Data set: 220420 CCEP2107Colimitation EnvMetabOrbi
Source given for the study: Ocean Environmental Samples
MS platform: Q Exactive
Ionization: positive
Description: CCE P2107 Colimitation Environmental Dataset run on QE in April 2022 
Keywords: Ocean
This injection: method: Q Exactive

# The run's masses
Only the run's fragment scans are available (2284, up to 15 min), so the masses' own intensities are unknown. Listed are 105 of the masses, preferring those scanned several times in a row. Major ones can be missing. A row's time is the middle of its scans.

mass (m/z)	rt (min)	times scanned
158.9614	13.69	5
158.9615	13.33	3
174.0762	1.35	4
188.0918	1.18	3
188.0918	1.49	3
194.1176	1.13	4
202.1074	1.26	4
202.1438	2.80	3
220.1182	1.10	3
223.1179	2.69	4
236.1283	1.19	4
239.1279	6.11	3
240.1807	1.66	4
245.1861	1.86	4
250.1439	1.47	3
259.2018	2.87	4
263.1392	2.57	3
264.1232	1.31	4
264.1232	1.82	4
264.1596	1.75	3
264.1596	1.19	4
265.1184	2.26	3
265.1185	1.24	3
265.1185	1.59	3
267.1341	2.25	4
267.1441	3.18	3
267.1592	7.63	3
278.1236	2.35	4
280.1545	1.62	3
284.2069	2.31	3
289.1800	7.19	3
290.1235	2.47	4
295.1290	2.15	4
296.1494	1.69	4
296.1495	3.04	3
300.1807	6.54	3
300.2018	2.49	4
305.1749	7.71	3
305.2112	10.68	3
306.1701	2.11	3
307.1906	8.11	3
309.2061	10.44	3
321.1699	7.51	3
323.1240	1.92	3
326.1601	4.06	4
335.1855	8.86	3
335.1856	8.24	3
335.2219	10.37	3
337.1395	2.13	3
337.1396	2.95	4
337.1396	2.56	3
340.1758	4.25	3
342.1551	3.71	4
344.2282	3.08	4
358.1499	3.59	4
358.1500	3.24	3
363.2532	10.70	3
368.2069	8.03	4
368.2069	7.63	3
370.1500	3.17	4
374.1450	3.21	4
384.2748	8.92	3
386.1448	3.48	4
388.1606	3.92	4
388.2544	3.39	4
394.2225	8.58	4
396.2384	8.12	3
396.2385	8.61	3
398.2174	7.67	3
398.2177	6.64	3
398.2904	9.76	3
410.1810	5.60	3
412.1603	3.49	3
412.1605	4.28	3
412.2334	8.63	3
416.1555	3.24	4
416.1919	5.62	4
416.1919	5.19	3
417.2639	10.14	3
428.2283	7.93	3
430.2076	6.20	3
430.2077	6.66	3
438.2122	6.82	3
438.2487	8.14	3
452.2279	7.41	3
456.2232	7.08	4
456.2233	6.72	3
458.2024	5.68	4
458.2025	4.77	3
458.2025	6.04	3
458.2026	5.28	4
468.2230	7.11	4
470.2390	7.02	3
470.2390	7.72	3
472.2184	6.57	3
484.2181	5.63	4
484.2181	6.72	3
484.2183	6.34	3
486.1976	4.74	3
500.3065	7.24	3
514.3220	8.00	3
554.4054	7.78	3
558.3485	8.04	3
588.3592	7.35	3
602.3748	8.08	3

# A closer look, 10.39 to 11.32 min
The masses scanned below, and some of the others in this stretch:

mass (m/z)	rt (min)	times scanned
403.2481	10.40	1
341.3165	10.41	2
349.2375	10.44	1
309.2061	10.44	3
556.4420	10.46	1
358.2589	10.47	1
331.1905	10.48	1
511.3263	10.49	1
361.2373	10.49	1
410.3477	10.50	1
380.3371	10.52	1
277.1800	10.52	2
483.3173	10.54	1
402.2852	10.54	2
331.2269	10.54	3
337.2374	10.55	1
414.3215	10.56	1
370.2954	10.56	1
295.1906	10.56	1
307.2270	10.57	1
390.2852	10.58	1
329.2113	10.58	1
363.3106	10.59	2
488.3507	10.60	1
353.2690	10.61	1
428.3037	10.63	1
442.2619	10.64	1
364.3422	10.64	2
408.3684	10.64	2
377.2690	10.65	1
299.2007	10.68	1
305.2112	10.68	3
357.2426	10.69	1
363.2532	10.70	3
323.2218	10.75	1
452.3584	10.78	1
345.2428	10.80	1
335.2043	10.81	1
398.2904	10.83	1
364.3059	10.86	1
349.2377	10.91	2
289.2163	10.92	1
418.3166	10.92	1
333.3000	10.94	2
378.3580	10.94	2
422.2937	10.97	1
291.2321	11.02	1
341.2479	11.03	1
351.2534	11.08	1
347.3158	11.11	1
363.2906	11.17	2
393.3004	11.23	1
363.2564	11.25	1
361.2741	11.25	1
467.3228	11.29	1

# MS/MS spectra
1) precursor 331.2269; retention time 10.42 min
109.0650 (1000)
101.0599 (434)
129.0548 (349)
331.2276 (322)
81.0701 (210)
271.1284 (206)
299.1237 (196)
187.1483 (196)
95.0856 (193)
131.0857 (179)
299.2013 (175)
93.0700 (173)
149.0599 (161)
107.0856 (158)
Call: Ion formula C21H31O3+; adduct and structure open.
Peak formulas, by exact mass:
- 81.0701 C6H9+
- 93.0700 C7H9+
- 95.0856 C7H11+
- 101.0599 C5H9O2+
- 107.0856 C8H11+
- 109.0650 C7H9O+
- 129.0548 C6H9O3+
- 131.0857 C10H11+
- 149.0599 C9H9O2+
- 187.1483 C14H19+
- 299.2013 C20H27O2+ (loss of CH4O)
- 331.2276 precursor

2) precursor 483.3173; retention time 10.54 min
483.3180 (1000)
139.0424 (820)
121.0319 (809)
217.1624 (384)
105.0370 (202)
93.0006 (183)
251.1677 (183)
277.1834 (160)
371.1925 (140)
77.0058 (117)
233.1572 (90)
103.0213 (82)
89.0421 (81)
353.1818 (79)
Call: Ion formula probably C24H51O5S2+.
Peak formulas, by exact mass:
- 77.0058 C2H5OS+
- 89.0421 C4H9S+
- 93.0006 C2H5O2S+
- 103.0213 C4H7OS+
- 105.0370 C4H9OS+
- 121.0319 C4H9O2S+
- 139.0424 C4H11O3S+
- 217.1624 C12H25OS+
- 233.1572 C12H25O2S+
- 251.1677 C12H27O3S+
- 277.1834 C14H29O3S+
- 353.1818 C16H33O4S2+
- 371.1925 C16H35O5S2+
- 483.3180 precursor
Structure candidates for C24H50O5S2 [M+H]+, most likely first:
- CCCCC(CC)COCCS(=O)CCOCCS(=O)CCOCC(CC)CCCC (in silico) 0.09
- CCCCCCCCOCCS(=O)CCOCCS(=O)CCOCCCCCCCC (in silico) 0.03
- not listed 0.88

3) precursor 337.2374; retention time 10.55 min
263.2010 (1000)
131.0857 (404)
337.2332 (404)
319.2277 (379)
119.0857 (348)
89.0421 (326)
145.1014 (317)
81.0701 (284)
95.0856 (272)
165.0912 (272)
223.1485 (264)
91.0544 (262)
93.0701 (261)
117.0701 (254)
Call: Ion formula C20H33O4+; adduct and structure open.
Peak formulas, by exact mass:
- 81.0701 C6H9+
- 91.0544 C7H7+
- 93.0701 C7H9+
- 95.0856 C7H11+
- 117.0701 C9H9+
- 119.0857 C9H11+
- 131.0857 C10H11+
- 145.1014 C11H13+
- 165.0912 C10H13O2+
- 223.1485 C17H19+
- 263.2010 C17H27O2+ (loss of C3H6O2)
- 319.2277 C20H31O3+ (loss of H2O)

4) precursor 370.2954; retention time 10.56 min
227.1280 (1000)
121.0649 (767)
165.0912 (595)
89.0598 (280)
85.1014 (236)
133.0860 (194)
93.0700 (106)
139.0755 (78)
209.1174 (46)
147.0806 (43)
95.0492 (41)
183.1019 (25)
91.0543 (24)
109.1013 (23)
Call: C21H40NO4+; most likely C21H36O4 as [M+NH4]+. No structure assigned. Likely class: Phenol ethers.
Peak formulas, by exact mass:
- 85.1014 C6H13+
- 93.0700 C7H9+
- 95.0492 C6H7O+
- 121.0649 C8H9O+
- 139.0755 C8H11O2+
- 147.0806 C10H11O+
- 165.0912 C10H13O2+
- 227.1280 C12H19O4+
Structure candidates for C21H36O4 [M+NH4]+, most likely first:
- CCCCCCC(C)(C)c1ccc(OCCOCCOCCO)cc1 0.29
- not listed 0.71

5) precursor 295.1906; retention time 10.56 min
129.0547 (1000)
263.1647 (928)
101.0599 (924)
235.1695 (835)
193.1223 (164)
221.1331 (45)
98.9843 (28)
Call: C17H27O4+; most likely C17H26O4 as [M+H]+. No structure assigned.
Peak formulas, by exact mass:
- 101.0599 C5H9O2+
- 129.0547 C6H9O3+
- 193.1223 C12H17O2+
- 235.1695 C15H23O2+ (loss of C2H4O2)
- 263.1647 C16H23O3+ (loss of CH4O)

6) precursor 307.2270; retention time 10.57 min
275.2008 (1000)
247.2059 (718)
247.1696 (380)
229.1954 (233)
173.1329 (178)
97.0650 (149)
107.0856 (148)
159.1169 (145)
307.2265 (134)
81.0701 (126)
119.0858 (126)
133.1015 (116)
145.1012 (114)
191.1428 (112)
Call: C19H31O3+; most likely C19H30O3 as [M+H]+. No structure assigned.
Peak formulas, by exact mass:
- 81.0701 C6H9+
- 97.0650 C6H9O+
- 107.0856 C8H11+
- 119.0858 C9H11+
- 133.1015 C10H13+
- 145.1012 C11H13+
- 159.1169 C12H15+
- 173.1329 C13H17+
- 191.1428 C13H19O+
- 229.1954 C17H25+ (loss of C2H6O3)
- 247.1696 C16H23O2+ (loss of C3H8O)
- 247.2059 C17H27O+ (loss of C2H4O2)
- 275.2008 C18H27O2+ (loss of CH4O)
- 307.2265 precursor

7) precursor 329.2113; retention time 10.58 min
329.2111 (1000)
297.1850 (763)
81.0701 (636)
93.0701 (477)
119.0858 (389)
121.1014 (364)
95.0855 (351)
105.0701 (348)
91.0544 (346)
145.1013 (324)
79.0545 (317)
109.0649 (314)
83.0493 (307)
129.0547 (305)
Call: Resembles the [M+H]+ spectrum of dydrogesterone (CC(=O)C1CCC2C3C=CC4=CC(=O)CCC4(C)C3CCC12C, m/z 313.2162); the precursor differs by +O. Likely C21H28O3, observed as [M+H]+. The link is tentative.
Peak formulas, by exact mass:
- 79.0545 C6H7+
- 81.0701 C6H9+
- 83.0493 C5H7O+
- 91.0544 C7H7+
- 93.0701 C7H9+
- 95.0855 C7H11+
- 105.0701 C8H9+
- 109.0649 C7H9O+
- 119.0858 C9H11+
- 121.1014 C9H13+
- 145.1013 C11H13+
- 329.2111 precursor

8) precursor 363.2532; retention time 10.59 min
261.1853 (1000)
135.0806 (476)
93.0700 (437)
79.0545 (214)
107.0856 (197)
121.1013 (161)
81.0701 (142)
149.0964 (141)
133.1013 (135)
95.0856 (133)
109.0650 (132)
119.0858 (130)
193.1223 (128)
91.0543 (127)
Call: C22H35O4+; most likely C22H34O4 as [M+H]+. No structure assigned.
Peak formulas, by exact mass:
- 79.0545 C6H7+
- 81.0701 C6H9+
- 91.0543 C7H7+
- 93.0700 C7H9+
- 95.0856 C7H11+
- 107.0856 C8H11+
- 109.0650 C7H9O+
- 119.0858 C9H11+
- 121.1013 C9H13+
- 133.1013 C10H13+
- 135.0806 C9H11O+
- 149.0964 C10H13O+
- 193.1223 C12H17O2+
- 261.1853 C17H25O2+

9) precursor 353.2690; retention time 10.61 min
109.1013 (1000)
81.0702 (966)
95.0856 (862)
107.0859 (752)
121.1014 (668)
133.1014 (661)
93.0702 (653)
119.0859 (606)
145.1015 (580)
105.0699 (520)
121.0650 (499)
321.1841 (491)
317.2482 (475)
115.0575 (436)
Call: C21H37O4+; most likely C21H36O4 as [M+H]+. No structure assigned.
Peak formulas, by exact mass:
- 81.0702 C6H9+
- 93.0702 C7H9+
- 95.0856 C7H11+
- 105.0699 C8H9+
- 107.0859 C8H11+
- 109.1013 C8H13+
- 119.0859 C9H11+
- 121.0650 C8H9O+
- 121.1014 C9H13+
- 133.1014 C10H13+
- 145.1015 C11H13+
- 317.2482 C21H33O2+ (loss of 2 H2O)

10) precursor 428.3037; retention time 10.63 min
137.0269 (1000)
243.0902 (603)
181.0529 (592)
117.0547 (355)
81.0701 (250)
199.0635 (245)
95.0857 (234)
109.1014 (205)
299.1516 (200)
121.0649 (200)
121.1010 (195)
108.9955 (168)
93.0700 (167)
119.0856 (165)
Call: Small ions: 121.1010 C9H13+, 121.0649 C8H9O+, 119.0856 C9H11+, 117.0547 C5H9O3+, 109.1014 C8H13+, 95.0857 C7H11+, 93.0700 C7H9+, 81.0701 C6H9+.

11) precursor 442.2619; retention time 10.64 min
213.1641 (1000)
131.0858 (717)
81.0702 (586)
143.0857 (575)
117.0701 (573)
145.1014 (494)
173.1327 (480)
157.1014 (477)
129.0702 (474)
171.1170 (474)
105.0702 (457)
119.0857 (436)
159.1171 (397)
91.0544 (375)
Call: C23H40NO5S+; most likely C23H36O5S as [M+NH4]+. No structure assigned.
Peak formulas, by exact mass:
- 81.0702 C6H9+
- 91.0544 C7H7+
- 105.0702 C8H9+
- 117.0701 C9H9+
- 119.0857 C9H11+
- 129.0702 C10H9+
- 131.0858 C10H11+
- 143.0857 C11H11+
- 145.1014 C11H13+
- 157.1014 C12H13+
- 159.1171 C12H15+
- 171.1170 C13H15+
- 173.1327 C13H17+
- 213.1641 C16H21+

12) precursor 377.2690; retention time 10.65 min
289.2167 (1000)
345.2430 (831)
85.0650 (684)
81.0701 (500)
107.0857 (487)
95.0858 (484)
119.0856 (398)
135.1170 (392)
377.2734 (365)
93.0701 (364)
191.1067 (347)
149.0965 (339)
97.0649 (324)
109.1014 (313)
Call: Ion formula C23H37O4+; adduct and structure open.
Peak formulas, by exact mass:
- 81.0701 C6H9+
- 85.0650 C5H9O+
- 93.0701 C7H9+
- 95.0858 C7H11+
- 97.0649 C6H9O+
- 107.0857 C8H11+
- 109.1014 C8H13+
- 119.0856 C9H11+
- 135.1170 C10H15+
- 149.0965 C10H13O+
- 191.1067 C12H15O2+
- 289.2167 C19H29O2+ (loss of C4H8O2)
- 345.2430 C22H33O3+ (loss of CH4O)
- 377.2734 precursor

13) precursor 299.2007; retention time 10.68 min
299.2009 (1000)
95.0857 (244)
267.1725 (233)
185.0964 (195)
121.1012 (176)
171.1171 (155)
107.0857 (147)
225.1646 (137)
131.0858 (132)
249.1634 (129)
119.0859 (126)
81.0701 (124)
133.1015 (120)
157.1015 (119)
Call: Ion formula C20H27O2+; adduct and structure open.
Peak formulas, by exact mass:
- 81.0701 C6H9+
- 95.0857 C7H11+
- 107.0857 C8H11+
- 119.0859 C9H11+
- 121.1012 C9H13+
- 131.0858 C10H11+
- 133.1015 C10H13+
- 157.1015 C12H13+
- 171.1171 C13H15+
- 185.0964 C13H13O+
- 225.1646 C17H21+ (loss of C3H6O2)
- 249.1634 C19H21+
- 299.2009 precursor

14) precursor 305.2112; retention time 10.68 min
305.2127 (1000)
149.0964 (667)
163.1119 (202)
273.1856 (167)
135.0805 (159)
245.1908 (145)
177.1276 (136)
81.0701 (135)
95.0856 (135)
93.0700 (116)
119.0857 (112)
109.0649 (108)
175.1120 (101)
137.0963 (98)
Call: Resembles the [M+H]+ spectrum of Norethandrolone (CCC1(O)CCC2C3CCC4=CC(=O)CCC4C3CCC21C, m/z 303.2319); the precursor differs by +O -CH2. Ion C19H29O3+, neutral C19H28O3. The link is tentative.
Peak formulas, by exact mass:
- 81.0701 C6H9+
- 93.0700 C7H9+
- 95.0856 C7H11+
- 109.0649 C7H9O+
- 119.0857 C9H11+
- 135.0805 C9H11O+
- 137.0963 C9H13O+
- 149.0964 C10H13O+
- 163.1119 C11H15O+
- 175.1120 C12H15O+
- 177.1276 C12H17O+
- 305.2127 precursor

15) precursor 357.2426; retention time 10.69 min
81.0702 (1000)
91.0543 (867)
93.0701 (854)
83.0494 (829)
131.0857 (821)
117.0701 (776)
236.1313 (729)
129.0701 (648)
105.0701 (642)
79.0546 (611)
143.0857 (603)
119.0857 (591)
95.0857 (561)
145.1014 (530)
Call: Ion formula C23H33O3+; adduct and structure open.
Peak formulas, by exact mass:
- 79.0546 C6H7+
- 81.0702 C6H9+
- 83.0494 C5H7O+
- 91.0543 C7H7+
- 93.0701 C7H9+
- 95.0857 C7H11+
- 105.0701 C8H9+
- 117.0701 C9H9+
- 119.0857 C9H11+
- 129.0701 C10H9+
- 131.0857 C10H11+
- 143.0857 C11H11+
- 145.1014 C11H13+

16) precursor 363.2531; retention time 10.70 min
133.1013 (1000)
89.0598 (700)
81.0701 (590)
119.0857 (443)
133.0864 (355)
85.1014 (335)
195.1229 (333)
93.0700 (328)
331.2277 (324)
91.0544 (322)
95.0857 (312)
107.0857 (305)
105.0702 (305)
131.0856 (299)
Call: C22H35O4+; most likely C22H34O4 as [M+H]+. No structure assigned.
Peak formulas, by exact mass:
- 81.0701 C6H9+
- 85.1014 C6H13+
- 91.0544 C7H7+
- 93.0700 C7H9+
- 95.0857 C7H11+
- 105.0702 C8H9+
- 107.0857 C8H11+
- 119.0857 C9H11+
- 131.0856 C10H11+
- 133.1013 C10H13+
- 331.2277 C21H31O3+ (loss of CH4O)

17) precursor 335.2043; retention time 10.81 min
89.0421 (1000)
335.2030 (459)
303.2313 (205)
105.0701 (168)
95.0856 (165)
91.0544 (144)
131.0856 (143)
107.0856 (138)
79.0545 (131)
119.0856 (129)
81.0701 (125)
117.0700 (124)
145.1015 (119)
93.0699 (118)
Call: Small ions: 145.1015 C11H13+, 131.0856 C10H11+, 119.0856 C9H11+, 117.0700 C9H9+, 107.0856 C8H11+, 105.0701 C8H9+, 95.0856 C7H11+, 93.0699 C7H9+, 91.0544 C7H7+, 81.0701 C6H9+, 79.0545 C6H7+. Ranked ion formulas (unconfirmed): C20H31O2S+ 0.49.

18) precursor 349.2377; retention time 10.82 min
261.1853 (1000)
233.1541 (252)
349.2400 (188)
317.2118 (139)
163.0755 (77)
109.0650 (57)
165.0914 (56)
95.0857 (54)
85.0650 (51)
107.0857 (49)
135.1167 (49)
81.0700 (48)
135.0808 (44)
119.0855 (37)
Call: Ion formula C21H33O4+; adduct and structure open.
Peak formulas, by exact mass:
- 81.0700 C6H9+
- 85.0650 C5H9O+
- 95.0857 C7H11+
- 107.0857 C8H11+
- 109.0650 C7H9O+
- 135.0808 C9H11O+
- 135.1167 C10H15+
- 163.0755 C10H11O2+
- 165.0914 C10H13O2+
- 233.1541 C15H21O2+
- 261.1853 C17H25O2+ (loss of C4H8O2)
- 317.2118 C20H29O3+ (loss of CH4O)
- 349.2400 precursor

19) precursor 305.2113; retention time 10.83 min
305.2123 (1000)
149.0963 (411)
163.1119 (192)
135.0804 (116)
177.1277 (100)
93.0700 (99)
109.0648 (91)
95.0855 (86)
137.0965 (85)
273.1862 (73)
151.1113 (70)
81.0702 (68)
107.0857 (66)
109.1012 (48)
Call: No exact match. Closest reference: FA 18:3;O ([M+H-H2O]+ 277.2162), shifted by +27.9949 (+CO). That gives C19H29O3+. The scaffold is a hypothesis.
Peak formulas, by exact mass:
- 81.0702 C6H9+
- 93.0700 C7H9+
- 95.0855 C7H11+
- 107.0857 C8H11+
- 109.0648 C7H9O+
- 109.1012 C8H13+
- 135.0804 C9H11O+
- 137.0965 C9H13O+
- 149.0963 C10H13O+
- 151.1113 C10H15O+
- 163.1119 C11H15O+
- 177.1277 C12H17O+
- 305.2123 precursor

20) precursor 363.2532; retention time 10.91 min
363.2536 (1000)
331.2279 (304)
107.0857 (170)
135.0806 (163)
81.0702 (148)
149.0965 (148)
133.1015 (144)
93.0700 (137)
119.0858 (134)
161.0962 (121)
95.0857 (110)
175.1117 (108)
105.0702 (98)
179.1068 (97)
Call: Ion formula C22H35O4+; adduct and structure open.
Peak formulas, by exact mass:
- 81.0702 C6H9+
- 93.0700 C7H9+
- 95.0857 C7H11+
- 105.0702 C8H9+
- 107.0857 C8H11+
- 119.0858 C9H11+
- 133.1015 C10H13+
- 135.0806 C9H11O+
- 149.0965 C10H13O+
- 161.0962 C11H13O+
- 175.1117 C12H15O+
- 179.1068 C11H15O2+
- 331.2279 C21H31O3+ (loss of CH4O)
- 363.2536 precursor

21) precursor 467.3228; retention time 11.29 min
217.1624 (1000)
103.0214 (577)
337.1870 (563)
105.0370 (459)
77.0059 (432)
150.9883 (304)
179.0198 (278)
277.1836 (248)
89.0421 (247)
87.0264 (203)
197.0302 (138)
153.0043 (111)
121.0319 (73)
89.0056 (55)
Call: Ranked ion formulas (unconfirmed): C24H51O4S2+ 0.26.

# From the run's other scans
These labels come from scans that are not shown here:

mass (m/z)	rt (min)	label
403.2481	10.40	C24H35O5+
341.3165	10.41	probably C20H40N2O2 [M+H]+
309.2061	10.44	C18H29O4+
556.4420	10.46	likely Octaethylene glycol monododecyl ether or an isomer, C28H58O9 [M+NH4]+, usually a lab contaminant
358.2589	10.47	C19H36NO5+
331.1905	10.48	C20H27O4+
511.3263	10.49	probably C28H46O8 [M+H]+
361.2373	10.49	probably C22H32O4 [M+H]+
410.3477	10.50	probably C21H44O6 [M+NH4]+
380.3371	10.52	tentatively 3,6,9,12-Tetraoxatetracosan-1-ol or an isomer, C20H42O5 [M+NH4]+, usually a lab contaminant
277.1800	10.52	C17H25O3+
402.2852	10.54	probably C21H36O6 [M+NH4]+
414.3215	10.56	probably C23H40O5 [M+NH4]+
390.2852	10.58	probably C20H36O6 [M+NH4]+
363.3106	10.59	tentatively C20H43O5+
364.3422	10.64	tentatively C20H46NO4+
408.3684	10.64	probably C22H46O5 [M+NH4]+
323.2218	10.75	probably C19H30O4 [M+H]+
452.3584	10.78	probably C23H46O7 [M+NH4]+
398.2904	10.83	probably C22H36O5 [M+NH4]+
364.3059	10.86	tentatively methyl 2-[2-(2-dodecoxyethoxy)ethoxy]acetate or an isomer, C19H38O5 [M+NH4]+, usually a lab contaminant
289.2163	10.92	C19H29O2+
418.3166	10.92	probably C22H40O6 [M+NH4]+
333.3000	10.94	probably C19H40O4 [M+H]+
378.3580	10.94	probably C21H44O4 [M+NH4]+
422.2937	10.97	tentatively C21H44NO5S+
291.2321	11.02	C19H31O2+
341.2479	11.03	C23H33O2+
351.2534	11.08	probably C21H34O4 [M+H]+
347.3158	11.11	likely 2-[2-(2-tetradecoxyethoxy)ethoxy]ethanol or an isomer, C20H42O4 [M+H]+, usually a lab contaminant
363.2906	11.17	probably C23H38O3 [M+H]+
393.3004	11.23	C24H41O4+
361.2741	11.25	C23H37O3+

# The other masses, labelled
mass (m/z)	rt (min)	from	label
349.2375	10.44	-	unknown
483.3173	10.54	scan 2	tentatively C24H51O5S2+
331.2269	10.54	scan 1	C21H31O3+
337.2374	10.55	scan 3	C20H33O4+
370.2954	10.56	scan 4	probably C21H36O4 [M+NH4]+
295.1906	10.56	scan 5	probably C17H26O4 [M+H]+
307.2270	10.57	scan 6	probably C19H30O3 [M+H]+
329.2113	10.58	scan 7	probably C21H28O3 [M+H]+
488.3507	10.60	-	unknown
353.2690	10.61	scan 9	probably C21H36O4 [M+H]+
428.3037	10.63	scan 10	unknown
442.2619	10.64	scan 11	probably C23H36O5S [M+NH4]+
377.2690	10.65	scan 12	C23H37O4+
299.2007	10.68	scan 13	C20H27O2+
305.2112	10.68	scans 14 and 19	probably C19H28O3 [M+H]+
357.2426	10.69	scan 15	C23H33O3+
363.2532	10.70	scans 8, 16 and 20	probably C22H34O4 [M+H]+
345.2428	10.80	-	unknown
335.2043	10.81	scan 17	unknown
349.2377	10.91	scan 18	C21H33O4+
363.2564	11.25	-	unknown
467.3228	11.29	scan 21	unknown